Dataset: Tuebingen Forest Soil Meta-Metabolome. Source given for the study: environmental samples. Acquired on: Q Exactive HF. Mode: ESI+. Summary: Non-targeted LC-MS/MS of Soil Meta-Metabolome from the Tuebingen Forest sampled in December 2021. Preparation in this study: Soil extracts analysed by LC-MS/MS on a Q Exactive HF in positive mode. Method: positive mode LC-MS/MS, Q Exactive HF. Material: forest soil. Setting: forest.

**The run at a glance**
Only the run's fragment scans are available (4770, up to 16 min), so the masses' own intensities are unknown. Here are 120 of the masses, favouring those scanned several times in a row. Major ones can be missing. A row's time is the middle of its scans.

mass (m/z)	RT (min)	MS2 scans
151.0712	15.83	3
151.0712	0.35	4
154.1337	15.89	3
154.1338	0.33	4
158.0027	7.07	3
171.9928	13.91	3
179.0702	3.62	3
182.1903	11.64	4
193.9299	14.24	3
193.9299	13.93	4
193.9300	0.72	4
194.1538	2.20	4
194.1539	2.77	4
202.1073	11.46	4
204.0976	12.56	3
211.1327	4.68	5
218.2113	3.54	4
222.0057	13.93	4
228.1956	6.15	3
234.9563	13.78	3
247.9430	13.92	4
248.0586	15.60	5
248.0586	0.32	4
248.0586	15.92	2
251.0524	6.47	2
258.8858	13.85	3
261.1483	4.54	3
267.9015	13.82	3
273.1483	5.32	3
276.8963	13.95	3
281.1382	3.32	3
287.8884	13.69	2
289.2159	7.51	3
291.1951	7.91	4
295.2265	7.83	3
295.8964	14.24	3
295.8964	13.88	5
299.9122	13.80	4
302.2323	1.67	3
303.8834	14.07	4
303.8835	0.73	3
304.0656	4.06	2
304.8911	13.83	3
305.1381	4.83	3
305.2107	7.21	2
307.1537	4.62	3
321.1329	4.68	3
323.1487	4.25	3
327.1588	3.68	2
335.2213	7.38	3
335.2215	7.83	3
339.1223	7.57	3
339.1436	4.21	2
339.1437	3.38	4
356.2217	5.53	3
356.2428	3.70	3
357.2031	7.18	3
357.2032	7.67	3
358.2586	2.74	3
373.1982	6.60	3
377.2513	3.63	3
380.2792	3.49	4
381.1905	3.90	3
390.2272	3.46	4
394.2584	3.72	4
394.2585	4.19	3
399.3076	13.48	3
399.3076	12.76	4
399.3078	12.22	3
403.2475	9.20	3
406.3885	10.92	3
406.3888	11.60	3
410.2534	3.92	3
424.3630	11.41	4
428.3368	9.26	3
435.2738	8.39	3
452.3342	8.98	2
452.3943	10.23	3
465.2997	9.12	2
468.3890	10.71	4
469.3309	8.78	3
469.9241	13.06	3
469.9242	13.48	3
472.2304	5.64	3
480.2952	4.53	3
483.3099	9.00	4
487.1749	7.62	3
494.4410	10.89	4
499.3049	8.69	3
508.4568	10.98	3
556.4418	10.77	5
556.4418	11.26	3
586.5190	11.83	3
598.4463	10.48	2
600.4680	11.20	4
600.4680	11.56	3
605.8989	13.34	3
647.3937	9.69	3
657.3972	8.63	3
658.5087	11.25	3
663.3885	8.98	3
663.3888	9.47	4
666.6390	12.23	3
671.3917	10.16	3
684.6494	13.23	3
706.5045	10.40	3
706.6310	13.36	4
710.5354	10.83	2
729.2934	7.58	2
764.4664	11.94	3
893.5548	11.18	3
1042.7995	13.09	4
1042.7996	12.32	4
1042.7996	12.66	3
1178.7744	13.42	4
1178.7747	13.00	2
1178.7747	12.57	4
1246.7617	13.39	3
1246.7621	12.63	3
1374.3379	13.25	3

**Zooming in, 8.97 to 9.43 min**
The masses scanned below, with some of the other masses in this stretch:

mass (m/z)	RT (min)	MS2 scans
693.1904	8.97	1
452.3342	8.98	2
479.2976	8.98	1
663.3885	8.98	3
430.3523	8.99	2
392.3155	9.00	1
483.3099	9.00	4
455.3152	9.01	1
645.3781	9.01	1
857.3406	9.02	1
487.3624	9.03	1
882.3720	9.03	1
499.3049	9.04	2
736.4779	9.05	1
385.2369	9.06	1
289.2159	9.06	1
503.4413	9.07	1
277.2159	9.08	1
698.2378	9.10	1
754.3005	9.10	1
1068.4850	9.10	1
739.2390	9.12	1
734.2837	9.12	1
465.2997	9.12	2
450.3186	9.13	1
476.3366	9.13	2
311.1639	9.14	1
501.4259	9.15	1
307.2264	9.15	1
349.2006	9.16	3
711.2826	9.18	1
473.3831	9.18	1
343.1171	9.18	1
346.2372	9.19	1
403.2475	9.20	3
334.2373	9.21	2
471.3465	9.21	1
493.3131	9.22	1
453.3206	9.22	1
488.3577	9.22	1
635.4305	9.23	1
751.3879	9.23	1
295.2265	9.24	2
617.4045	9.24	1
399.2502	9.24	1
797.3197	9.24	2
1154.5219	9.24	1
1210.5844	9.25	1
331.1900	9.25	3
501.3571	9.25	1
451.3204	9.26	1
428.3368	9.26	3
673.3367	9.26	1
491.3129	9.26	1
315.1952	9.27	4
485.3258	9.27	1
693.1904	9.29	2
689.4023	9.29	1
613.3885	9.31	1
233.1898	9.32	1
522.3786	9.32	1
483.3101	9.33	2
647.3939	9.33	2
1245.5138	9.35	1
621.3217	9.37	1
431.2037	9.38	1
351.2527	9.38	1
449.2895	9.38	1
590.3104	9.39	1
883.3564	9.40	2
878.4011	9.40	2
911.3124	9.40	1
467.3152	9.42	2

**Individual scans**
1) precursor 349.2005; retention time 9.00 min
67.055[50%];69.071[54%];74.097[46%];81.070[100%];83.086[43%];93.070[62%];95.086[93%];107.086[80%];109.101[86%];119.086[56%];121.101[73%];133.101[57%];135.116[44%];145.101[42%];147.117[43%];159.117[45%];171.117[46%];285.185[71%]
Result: C20H29O5+; most likely C20H28O5 as [M+H]+. No structure assigned.
Peak assignments: 67.055 = C5H7+ | 69.071 = C5H9+ | 81.070 = C6H9+ | 83.086 = C6H11+ | 93.070 = C7H9+ | 95.086 = C7H11+ | 107.086 = C8H11+ | 109.101 = C8H13+ | 119.086 = C9H11+ | 285.185 = C19H25O2+ loss of CH2O2 + H2O

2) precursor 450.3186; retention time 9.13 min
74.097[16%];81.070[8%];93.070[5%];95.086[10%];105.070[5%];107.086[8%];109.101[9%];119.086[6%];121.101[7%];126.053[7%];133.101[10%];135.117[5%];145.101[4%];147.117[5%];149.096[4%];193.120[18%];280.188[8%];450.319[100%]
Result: C24H45NNaO5+; most likely C24H45NO5 as [M+Na]+. No structure assigned. This ion alone may not settle the call.
Peak assignments: 74.097 = C4H12N+ | 81.070 = C6H9+ | 93.070 = C7H9+ | 95.086 = C7H11+ | 105.070 = C8H9+ | 107.086 = C8H11+ | 109.101 = C8H13+ | 119.086 = C9H11+ | 126.053 = C4H9NNaO2+ | 193.120 = C10H18NaO2+ | 280.188 = C14H27NNaO3+ | 450.319 = C24H45NNaO5+ (precursor)

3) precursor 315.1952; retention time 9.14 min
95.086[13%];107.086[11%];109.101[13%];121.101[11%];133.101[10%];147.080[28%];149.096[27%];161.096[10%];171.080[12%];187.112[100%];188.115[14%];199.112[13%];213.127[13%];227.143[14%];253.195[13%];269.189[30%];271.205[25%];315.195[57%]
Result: The ion is C20H27O3+. Possibly formed in the source.
Peak assignments: 95.086 = C7H11+ | 107.086 = C8H11+ | 109.101 = C8H13+ | 147.080 = C10H11O+ | 161.096 = C11H13O+ | 171.080 = C12H11O+ | 187.112 = C13H15O+ | 199.112 = C14H15O+ | 213.127 = C15H17O+ | 227.143 = C16H19O+ loss of C4H8O2 | 253.195 = C19H25+ loss of CH2O3 | 269.189 = C19H25O+ loss of CH2O2 | 315.195 = C20H27O3+ (precursor)

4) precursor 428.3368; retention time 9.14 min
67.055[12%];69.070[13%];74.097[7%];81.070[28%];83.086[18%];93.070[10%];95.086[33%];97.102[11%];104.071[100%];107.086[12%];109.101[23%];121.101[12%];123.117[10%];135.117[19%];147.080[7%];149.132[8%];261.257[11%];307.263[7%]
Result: C24H46NO5+; most likely C24H45NO5 as [M+H]+. No structure assigned.
Peak assignments: 67.055 = C5H7+ | 69.070 = C5H9+ | 74.097 = C4H12N+ | 81.070 = C6H9+ | 83.086 = C6H11+ | 93.070 = C7H9+ | 95.086 = C7H11+ | 97.102 = C7H13+ | 104.071 = C4H10NO2+ | 107.086 = C8H11+ | 109.101 = C8H13+ | 123.117 = C9H15+ | 147.080 = C10H11O+ | 149.132 = C11H17+ | 261.257 = C19H33+ | 307.263 = C20H35O2+

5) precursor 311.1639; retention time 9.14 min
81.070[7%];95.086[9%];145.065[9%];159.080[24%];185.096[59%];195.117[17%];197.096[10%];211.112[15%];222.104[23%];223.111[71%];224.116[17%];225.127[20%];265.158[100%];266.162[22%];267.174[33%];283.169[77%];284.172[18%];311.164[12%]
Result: The ion is C20H23O3+.
Peak assignments: 81.070 = C6H9+ | 95.086 = C7H11+ | 145.065 = C10H9O+ | 159.080 = C11H11O+ | 185.096 = C13H13O+ | 195.117 = C15H15+ | 197.096 = C14H13O+ | 211.112 = C15H15O+ | 222.104 = C16H14O+• | 223.111 = C16H15O+ loss of C4H8O2 | 225.127 = C16H17O+ loss of C4H6O2 | 265.158 = C19H21O+ loss of CH2O2 | 267.174 = C19H23O+ loss of CO2 | 283.169 = C19H23O2+ loss of CO | 311.164 = C20H23O3+ (precursor)

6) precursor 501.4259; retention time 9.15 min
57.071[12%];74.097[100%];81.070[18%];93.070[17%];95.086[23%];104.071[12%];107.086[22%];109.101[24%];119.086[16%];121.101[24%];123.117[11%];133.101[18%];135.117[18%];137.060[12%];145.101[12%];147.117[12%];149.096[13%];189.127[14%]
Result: Fragments with one fitting formula: 137.060 C8H9O2+, 123.117 C9H15+, 119.086 C9H11+, 109.101 C8H13+, 107.086 C8H11+, 104.071 C4H10NO2+, 95.086 C7H11+, 93.070 C7H9+, 81.070 C6H9+.

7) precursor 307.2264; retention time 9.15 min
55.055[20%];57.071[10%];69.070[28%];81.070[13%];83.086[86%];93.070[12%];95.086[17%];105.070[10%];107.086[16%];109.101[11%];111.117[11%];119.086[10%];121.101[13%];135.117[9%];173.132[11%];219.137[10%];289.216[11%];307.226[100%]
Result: The ion is C19H31O3+.
Peak assignments: 55.055 = C4H7+ | 57.071 = C4H9+ | 69.070 = C5H9+ | 81.070 = C6H9+ | 83.086 = C6H11+ | 93.070 = C7H9+ | 95.086 = C7H11+ | 105.070 = C8H9+ | 107.086 = C8H11+ | 109.101 = C8H13+ | 111.117 = C8H15+ | 119.086 = C9H11+ | 289.216 = C19H29O2+ loss of H2O | 307.226 = C19H31O3+ (precursor)

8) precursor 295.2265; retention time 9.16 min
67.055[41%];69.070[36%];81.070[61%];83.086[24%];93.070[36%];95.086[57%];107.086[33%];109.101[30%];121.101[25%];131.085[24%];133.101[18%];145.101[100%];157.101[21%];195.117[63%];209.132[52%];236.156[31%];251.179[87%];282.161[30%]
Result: The ion is C18H31O3+.
Peak assignments: 67.055 = C5H7+ | 69.070 = C5H9+ | 81.070 = C6H9+ | 83.086 = C6H11+ | 93.070 = C7H9+ | 95.086 = C7H11+ | 107.086 = C8H11+ | 109.101 = C8H13+ | 157.101 = C12H13+

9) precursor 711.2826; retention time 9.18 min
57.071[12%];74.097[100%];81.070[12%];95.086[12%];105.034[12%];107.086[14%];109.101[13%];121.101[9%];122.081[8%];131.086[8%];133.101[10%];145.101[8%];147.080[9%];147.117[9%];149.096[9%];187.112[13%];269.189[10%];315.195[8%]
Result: Fragments with one fitting formula: 122.081 C4H12NO3+, 109.101 C8H13+, 107.086 C8H11+, 95.086 C7H11+, 81.070 C6H9+.

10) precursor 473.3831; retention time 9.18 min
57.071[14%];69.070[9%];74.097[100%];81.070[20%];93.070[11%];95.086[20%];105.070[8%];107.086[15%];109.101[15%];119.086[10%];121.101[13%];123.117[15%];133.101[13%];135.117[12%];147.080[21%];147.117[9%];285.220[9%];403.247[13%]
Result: Fragments with one fitting formula: 123.117 C9H15+, 119.086 C9H11+, 109.101 C8H13+, 107.086 C8H11+, 105.070 C8H9+, 95.086 C7H11+, 93.070 C7H9+, 81.070 C6H9+.

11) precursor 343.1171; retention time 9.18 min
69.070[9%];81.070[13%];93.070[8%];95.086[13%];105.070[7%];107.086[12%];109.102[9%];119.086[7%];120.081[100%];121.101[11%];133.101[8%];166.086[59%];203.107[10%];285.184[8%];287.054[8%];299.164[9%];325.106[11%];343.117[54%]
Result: Losses from the precursor: H2O to 325.106. Fragments with one fitting formula: 120.081 C8H10N+, 119.086 C9H11+, 109.102 C8H13+, 107.086 C8H11+, 105.070 C8H9+, 95.086 C7H11+, 93.070 C7H9+, 81.070 C6H9+.

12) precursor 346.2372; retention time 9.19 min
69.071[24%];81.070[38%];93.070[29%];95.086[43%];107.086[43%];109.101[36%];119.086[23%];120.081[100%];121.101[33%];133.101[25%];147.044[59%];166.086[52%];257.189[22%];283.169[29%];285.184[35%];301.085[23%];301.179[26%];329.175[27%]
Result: Tentatively the lipid FA 12:1 amide of phenylalanine (C21H31NO3, [M+H]+).
Peak assignments: 69.071 = C5H9+ | 81.070 = C6H9+ | 93.070 = C7H9+ | 95.086 = C7H11+ | 107.086 = C8H11+ | 109.101 = C8H13+ | 119.086 = C9H11+ | 120.081 = C8H10N+ | 147.044 = C9H7O2+ | 166.086 = C9H12NO2+ | 283.169 = C19H23O2+ | 285.184 = C19H25O2+ loss of C2H7NO | 301.179 = C19H25O3+ loss of C2H7N

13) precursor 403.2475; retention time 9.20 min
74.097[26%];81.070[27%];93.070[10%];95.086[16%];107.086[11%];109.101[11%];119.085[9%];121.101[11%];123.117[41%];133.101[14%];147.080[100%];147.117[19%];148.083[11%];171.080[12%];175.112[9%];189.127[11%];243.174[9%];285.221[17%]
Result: C24H35O5+; most likely C24H34O5 as [M+H]+. No structure assigned.
Peak assignments: 81.070 = C6H9+ | 93.070 = C7H9+ | 95.086 = C7H11+ | 107.086 = C8H11+ | 109.101 = C8H13+ | 119.085 = C9H11+ | 123.117 = C9H15+ | 147.080 = C10H11O+ | 171.080 = C12H11O+ | 175.112 = C12H15O+ | 189.127 = C13H17O+ | 243.174 = C17H23O+ | 285.221 = C20H29O+

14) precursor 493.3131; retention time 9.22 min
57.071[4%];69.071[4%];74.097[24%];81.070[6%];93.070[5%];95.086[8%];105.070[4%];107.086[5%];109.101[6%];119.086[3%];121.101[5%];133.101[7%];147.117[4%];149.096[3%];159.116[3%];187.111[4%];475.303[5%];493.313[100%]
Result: C26H46NaO7+; most likely C26H46O7 as [M+Na]+. No structure assigned. This ion alone may not settle the call.
Peak assignments: 57.071 = C4H9+ | 69.071 = C5H9+ | 81.070 = C6H9+ | 93.070 = C7H9+ | 95.086 = C7H11+ | 105.070 = C8H9+ | 107.086 = C8H11+ | 109.101 = C8H13+ | 119.086 = C9H11+ | 187.111 = C13H15O+ | 475.303 = C26H44NaO6+ loss of H2O | 493.313 = C26H46NaO7+ (precursor)

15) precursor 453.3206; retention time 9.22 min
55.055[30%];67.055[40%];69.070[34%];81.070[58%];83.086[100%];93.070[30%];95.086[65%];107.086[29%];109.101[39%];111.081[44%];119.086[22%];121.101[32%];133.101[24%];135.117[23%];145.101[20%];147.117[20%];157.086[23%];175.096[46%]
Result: The ion is C26H45O6+.
Peak assignments: 55.055 = C4H7+ | 67.055 = C5H7+ | 69.070 = C5H9+ | 81.070 = C6H9+ | 83.086 = C6H11+ | 93.070 = C7H9+ | 95.086 = C7H11+ | 107.086 = C8H11+ | 109.101 = C8H13+ | 111.081 = C7H11O+ | 119.086 = C9H11+ | 157.086 = C8H13O3+ | 175.096 = C8H15O4+

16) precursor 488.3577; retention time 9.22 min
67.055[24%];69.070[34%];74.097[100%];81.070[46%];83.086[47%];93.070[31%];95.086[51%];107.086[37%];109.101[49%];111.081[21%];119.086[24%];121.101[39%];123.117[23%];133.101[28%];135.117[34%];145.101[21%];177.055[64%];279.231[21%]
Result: Elutes with scan 14, and the two masses fit one molecule, C26H46O7, as [M+Na]+ there and [M+NH4]+ here. So this ion is probably C26H50NO7+.
Peak assignments: 67.055 = C5H7+ | 69.070 = C5H9+ | 81.070 = C6H9+ | 83.086 = C6H11+ | 93.070 = C7H9+ | 95.086 = C7H11+ | 107.086 = C8H11+ | 109.101 = C8H13+ | 111.081 = C7H11O+ | 119.086 = C9H11+ | 123.117 = C9H15+ | 177.055 = C10H9O3+ | 279.231 = C18H31O2+

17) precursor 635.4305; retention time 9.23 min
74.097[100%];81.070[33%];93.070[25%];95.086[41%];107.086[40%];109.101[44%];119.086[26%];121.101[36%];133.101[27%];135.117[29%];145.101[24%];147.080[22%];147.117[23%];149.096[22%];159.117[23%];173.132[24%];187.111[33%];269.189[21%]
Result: Fragments with one fitting formula: 119.086 C9H11+, 109.101 C8H13+, 107.086 C8H11+, 95.086 C7H11+, 93.070 C7H9+, 81.070 C6H9+.

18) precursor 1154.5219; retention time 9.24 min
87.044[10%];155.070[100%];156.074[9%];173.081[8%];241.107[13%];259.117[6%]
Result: C52H84NO27+; most likely C52H80O27 as [M+NH4]+. No structure assigned. Class: Carboxylic acids and derivatives.
Peak assignments: 87.044 = C4H7O2+ | 155.070 = C8H11O3+ | 173.081 = C8H13O4+ | 241.107 = C12H17O5+ | 259.117 = C12H19O6+
Ranked candidates for C52H80O27 [M+NH4]+: 0.19 CC(O)CC(=O)OC(C)CC(=O)OC(C)CC(=O)OC(C)CC(=O)OC(C)CC(=O)OC(C)CC(=O)OC(C)CC(=O)OC(C)CC(=O)OC(C)CC(=O)OC(C)CC(=O)OC(C)CC(=O)OC(C)CC(=O)OC(C)CC(=O)O (in silico) | 0.81 none of these

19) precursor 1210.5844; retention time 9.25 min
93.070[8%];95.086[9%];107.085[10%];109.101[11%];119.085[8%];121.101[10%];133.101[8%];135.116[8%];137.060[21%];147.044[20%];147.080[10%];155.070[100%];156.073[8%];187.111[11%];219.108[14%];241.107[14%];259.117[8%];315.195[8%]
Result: Fragments with one fitting formula: 155.070 C8H11O3+, 147.080 C10H11O+, 137.060 C8H9O2+, 119.085 C9H11+, 109.101 C8H13+, 107.085 C8H11+, 95.086 C7H11+, 93.070 C7H9+.

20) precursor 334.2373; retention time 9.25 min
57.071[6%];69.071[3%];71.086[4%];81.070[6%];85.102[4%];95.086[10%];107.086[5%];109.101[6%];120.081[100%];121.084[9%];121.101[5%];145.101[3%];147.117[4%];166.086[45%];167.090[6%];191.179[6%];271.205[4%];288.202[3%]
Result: C20H32NO3+; most likely C20H31NO3 as [M+H]+. No structure assigned. Class: Carboxylic acids and derivatives.
Peak assignments: 57.071 = C4H9+ | 71.086 = C5H11+ | 81.070 = C6H9+ | 85.102 = C6H13+ | 95.086 = C7H11+ | 107.086 = C8H11+ | 109.101 = C8H13+ | 120.081 = C8H10N+ | 166.086 = C9H12NO2+ | 191.179 = C14H23+

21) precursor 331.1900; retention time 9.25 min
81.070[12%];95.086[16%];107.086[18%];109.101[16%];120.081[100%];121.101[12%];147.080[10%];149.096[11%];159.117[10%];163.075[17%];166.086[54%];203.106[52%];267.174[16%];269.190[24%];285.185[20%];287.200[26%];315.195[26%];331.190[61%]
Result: Losses from the precursor: CO2 to 287.200, CH2O2 to 285.185, CH2O2 + H2O to 267.174. Fragments with one fitting formula: 120.081 C8H10N+, 109.101 C8H13+, 107.086 C8H11+, 95.086 C7H11+, 81.070 C6H9+.

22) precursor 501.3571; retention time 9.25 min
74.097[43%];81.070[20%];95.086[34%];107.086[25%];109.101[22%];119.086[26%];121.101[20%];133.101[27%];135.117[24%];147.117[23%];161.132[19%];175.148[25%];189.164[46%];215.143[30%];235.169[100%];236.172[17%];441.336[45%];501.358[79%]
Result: C31H49O5+; most likely C31H48O5 as [M+H]+. No structure assigned.
Peak assignments: 81.070 = C6H9+ | 95.086 = C7H11+ | 107.086 = C8H11+ | 109.101 = C8H13+ | 119.086 = C9H11+ | 161.132 = C12H17+ | 175.148 = C13H19+ | 189.164 = C14H21+ | 215.143 = C15H19O+ | 235.169 = C15H23O2+ | 441.336 = C29H45O3+ loss of C2H4O2 | 501.358 = C31H49O5+ (precursor)
Ranked candidates for C31H48O5 [M+H]+: 0.11 COC(=O)C1(C)CCC2(C)CCC3(C)C(=CC(=O)C4C5(C)CC(O)C(O)C(C)(C)C5CCC43C)C2C1 | 0.11 COC(=O)C12CCC(C)(C)CC1C1=C(O)C(=O)C3C4(C)CCC(O)C(C)(C)C4CCC3(C)C1(C)CC2 | 0.78 none of these

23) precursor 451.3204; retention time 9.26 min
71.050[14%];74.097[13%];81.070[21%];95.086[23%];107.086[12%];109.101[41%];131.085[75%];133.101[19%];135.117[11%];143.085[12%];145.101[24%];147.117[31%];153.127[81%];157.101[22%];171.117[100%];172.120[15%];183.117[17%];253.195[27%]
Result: The ion is C30H43O3+.
Peak assignments: 71.050 = C4H7O+ | 81.070 = C6H9+ | 95.086 = C7H11+ | 107.086 = C8H11+ | 109.101 = C8H13+ | 143.085 = C11H11+ | 153.127 = C10H17O+ | 157.101 = C12H13+ | 183.117 = C14H15+ | 253.195 = C19H25+

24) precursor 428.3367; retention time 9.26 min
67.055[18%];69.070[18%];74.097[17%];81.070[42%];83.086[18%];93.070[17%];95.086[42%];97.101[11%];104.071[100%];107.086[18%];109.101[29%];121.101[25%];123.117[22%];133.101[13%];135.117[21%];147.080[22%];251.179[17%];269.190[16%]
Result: C24H46NO5+; most likely C24H45NO5 as [M+H]+. No structure assigned.
Peak assignments: 67.055 = C5H7+ | 69.070 = C5H9+ | 74.097 = C4H12N+ | 81.070 = C6H9+ | 83.086 = C6H11+ | 93.070 = C7H9+ | 95.086 = C7H11+ | 97.101 = C7H13+ | 104.071 = C4H10NO2+ | 107.086 = C8H11+ | 109.101 = C8H13+ | 123.117 = C9H15+ | 147.080 = C10H11O+

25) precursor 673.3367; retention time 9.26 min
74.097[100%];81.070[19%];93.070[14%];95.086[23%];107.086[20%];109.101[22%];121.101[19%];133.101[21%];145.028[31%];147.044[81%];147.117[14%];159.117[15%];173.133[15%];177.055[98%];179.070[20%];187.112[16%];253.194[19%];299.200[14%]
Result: Fragments with one fitting formula: 109.101 C8H13+, 107.086 C8H11+, 95.086 C7H11+, 93.070 C7H9+.

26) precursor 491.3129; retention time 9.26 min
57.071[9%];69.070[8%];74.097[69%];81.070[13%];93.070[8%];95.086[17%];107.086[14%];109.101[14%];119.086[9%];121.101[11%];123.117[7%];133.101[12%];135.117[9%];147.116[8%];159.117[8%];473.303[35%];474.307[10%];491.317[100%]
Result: Losses from the precursor: H2O to 473.303. Fragments with one fitting formula: 123.117 C9H15+, 119.086 C9H11+, 109.101 C8H13+, 107.086 C8H11+, 95.086 C7H11+, 93.070 C7H9+, 81.070 C6H9+.

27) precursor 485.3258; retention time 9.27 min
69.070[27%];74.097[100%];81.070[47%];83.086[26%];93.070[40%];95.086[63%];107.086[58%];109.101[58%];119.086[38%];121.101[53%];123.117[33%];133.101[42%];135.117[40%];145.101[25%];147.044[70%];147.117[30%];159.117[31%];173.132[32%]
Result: The ion is C30H45O5+.
Peak assignments: 69.070 = C5H9+ | 81.070 = C6H9+ | 83.086 = C6H11+ | 93.070 = C7H9+ | 95.086 = C7H11+ | 107.086 = C8H11+ | 109.101 = C8H13+ | 119.086 = C9H11+ | 123.117 = C9H15+ | 147.044 = C9H7O2+

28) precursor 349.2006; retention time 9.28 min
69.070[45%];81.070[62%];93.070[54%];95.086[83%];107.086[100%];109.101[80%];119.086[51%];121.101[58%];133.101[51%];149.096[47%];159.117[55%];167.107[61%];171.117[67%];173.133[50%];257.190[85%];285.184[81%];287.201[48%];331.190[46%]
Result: C20H29O5+; most likely C20H28O5 as [M+H]+. No structure assigned.
Peak assignments: 69.070 = C5H9+ | 81.070 = C6H9+ | 93.070 = C7H9+ | 95.086 = C7H11+ | 107.086 = C8H11+ | 109.101 = C8H13+ | 119.086 = C9H11+ | 167.107 = C10H15O2+ | 257.190 = C18H25O+ loss of C2H4O4 | 285.184 = C19H25O2+ loss of CH2O2 + H2O | 287.201 = C19H27O2+ loss of CH2O3 | 331.190 = C20H27O4+ loss of H2O

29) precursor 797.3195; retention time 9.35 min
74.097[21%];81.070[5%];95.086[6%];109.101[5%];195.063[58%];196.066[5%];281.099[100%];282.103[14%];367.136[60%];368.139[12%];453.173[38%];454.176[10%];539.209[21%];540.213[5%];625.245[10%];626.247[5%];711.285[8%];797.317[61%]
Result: C36H54NaO18+; most likely C36H54O18 as [M+Na]+. No structure assigned.
Peak assignments: 81.070 = C6H9+ | 95.086 = C7H11+ | 109.101 = C8H13+ | 195.063 = C8H12NaO4+ | 281.099 = C12H18NaO6+ | 367.136 = C16H24NaO8+ | 453.173 = C20H30NaO10+ | 539.209 = C24H36NaO12+ | 625.245 = C28H42NaO14+ | 797.317 = C36H54NaO18+ (precursor)
Ranked candidates for C36H54O18 [M+Na]+: 0.18 CC1CC(=O)OC(C)CC(=O)OC(C)CC(=O)OC(C)CC(=O)OC(C)CC(=O)OC(C)CC(=O)OC(C)CC(=O)OC(C)CC(=O)OC(C)CC(=O)O1 (in silico) | 0.82 none of these

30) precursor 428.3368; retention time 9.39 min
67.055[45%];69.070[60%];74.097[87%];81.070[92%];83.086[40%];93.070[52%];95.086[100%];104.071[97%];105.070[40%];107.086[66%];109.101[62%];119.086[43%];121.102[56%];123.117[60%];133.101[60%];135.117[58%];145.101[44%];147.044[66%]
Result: Tentative composition C24H46NO5+.
Peak assignments: 67.055 = C5H7+ | 69.070 = C5H9+ | 74.097 = C4H12N+ | 81.070 = C6H9+ | 83.086 = C6H11+ | 93.070 = C7H9+ | 95.086 = C7H11+ | 104.071 = C4H10NO2+ | 105.070 = C8H9+ | 107.086 = C8H11+ | 109.101 = C8H13+ | 119.086 = C9H11+ | 123.117 = C9H15+ | 147.044 = C9H7O2+

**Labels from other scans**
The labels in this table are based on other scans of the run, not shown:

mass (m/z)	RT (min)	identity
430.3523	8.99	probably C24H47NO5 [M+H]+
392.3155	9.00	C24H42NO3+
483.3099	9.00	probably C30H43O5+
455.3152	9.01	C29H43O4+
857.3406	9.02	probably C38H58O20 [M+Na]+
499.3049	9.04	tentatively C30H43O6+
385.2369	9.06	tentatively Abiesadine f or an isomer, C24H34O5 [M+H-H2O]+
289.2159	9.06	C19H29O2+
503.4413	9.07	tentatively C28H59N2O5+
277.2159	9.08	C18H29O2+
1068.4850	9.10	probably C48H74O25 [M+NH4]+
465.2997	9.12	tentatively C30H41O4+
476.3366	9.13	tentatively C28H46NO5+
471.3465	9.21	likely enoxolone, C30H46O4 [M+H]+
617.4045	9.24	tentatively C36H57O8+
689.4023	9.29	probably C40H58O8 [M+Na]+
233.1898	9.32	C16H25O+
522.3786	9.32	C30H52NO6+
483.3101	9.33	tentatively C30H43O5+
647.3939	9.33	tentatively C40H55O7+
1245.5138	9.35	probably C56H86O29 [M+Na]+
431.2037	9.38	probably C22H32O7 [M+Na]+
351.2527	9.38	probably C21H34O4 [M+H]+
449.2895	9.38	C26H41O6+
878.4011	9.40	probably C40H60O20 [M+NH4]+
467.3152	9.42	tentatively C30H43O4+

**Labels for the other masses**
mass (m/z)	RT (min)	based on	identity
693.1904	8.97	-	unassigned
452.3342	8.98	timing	probably [M+Na]+ of the molecule that gives 430.3523 (C24H47NO5)
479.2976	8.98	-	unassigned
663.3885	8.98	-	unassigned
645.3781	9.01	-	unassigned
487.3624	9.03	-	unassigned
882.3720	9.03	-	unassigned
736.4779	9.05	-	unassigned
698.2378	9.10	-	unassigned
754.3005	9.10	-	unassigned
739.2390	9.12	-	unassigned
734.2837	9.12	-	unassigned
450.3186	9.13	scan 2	probably C24H45NO5 [M+Na]+
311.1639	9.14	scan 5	C20H23O3+
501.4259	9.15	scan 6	unassigned
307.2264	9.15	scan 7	C19H31O3+
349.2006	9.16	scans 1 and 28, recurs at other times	probably C20H28O5 [M+H]+ (perhaps background, or a peak's tail)
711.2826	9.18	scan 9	unassigned
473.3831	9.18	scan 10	unassigned
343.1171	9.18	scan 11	unassigned
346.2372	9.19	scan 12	tentatively FA 12:1 amide of phenylalanine, C21H31NO3 [M+H]+
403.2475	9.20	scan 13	probably C24H34O5 [M+H]+
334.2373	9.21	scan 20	probably C20H31NO3 [M+H]+
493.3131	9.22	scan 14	probably C26H46O7 [M+Na]+
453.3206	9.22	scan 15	C26H45O6+
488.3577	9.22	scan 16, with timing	probably [M+NH4]+ of the molecule that gives 493.3131 (C26H46O7)
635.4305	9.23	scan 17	unassigned
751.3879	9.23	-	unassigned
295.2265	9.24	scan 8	C18H31O3+
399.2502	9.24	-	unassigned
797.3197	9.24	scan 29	probably C36H54O18 [M+Na]+
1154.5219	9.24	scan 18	probably C52H80O27 [M+NH4]+
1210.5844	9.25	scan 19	unassigned
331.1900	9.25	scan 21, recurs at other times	unassigned (perhaps background, or a peak's tail)
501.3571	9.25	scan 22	probably C31H48O5 [M+H]+
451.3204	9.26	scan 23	C30H43O3+
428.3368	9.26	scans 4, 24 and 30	probably C24H45NO5 [M+H]+
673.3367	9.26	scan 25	unassigned
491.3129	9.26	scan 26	unassigned
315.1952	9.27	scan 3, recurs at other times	C20H27O3+ (perhaps background, or a peak's tail)
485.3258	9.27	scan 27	C30H45O5+
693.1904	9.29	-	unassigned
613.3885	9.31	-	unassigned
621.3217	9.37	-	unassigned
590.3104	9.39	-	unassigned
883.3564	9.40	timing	probably [M+Na]+ of the molecule that gives 878.4011 (C40H60O20)
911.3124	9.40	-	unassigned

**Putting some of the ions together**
- At 8.99 min, 2 masses probably come from one molecule, C24H47NO5: 430.3523 [M+H]+ and 452.3342 [M+Na]+.
- At 9.22 min, 2 masses probably come from one molecule, C26H46O7: 493.3131 [M+Na]+ and 488.3577 [M+NH4]+.
- At 9.40 min, 2 masses probably come from one molecule, C40H60O20: 878.4011 [M+NH4]+ and 883.3564 [M+Na]+.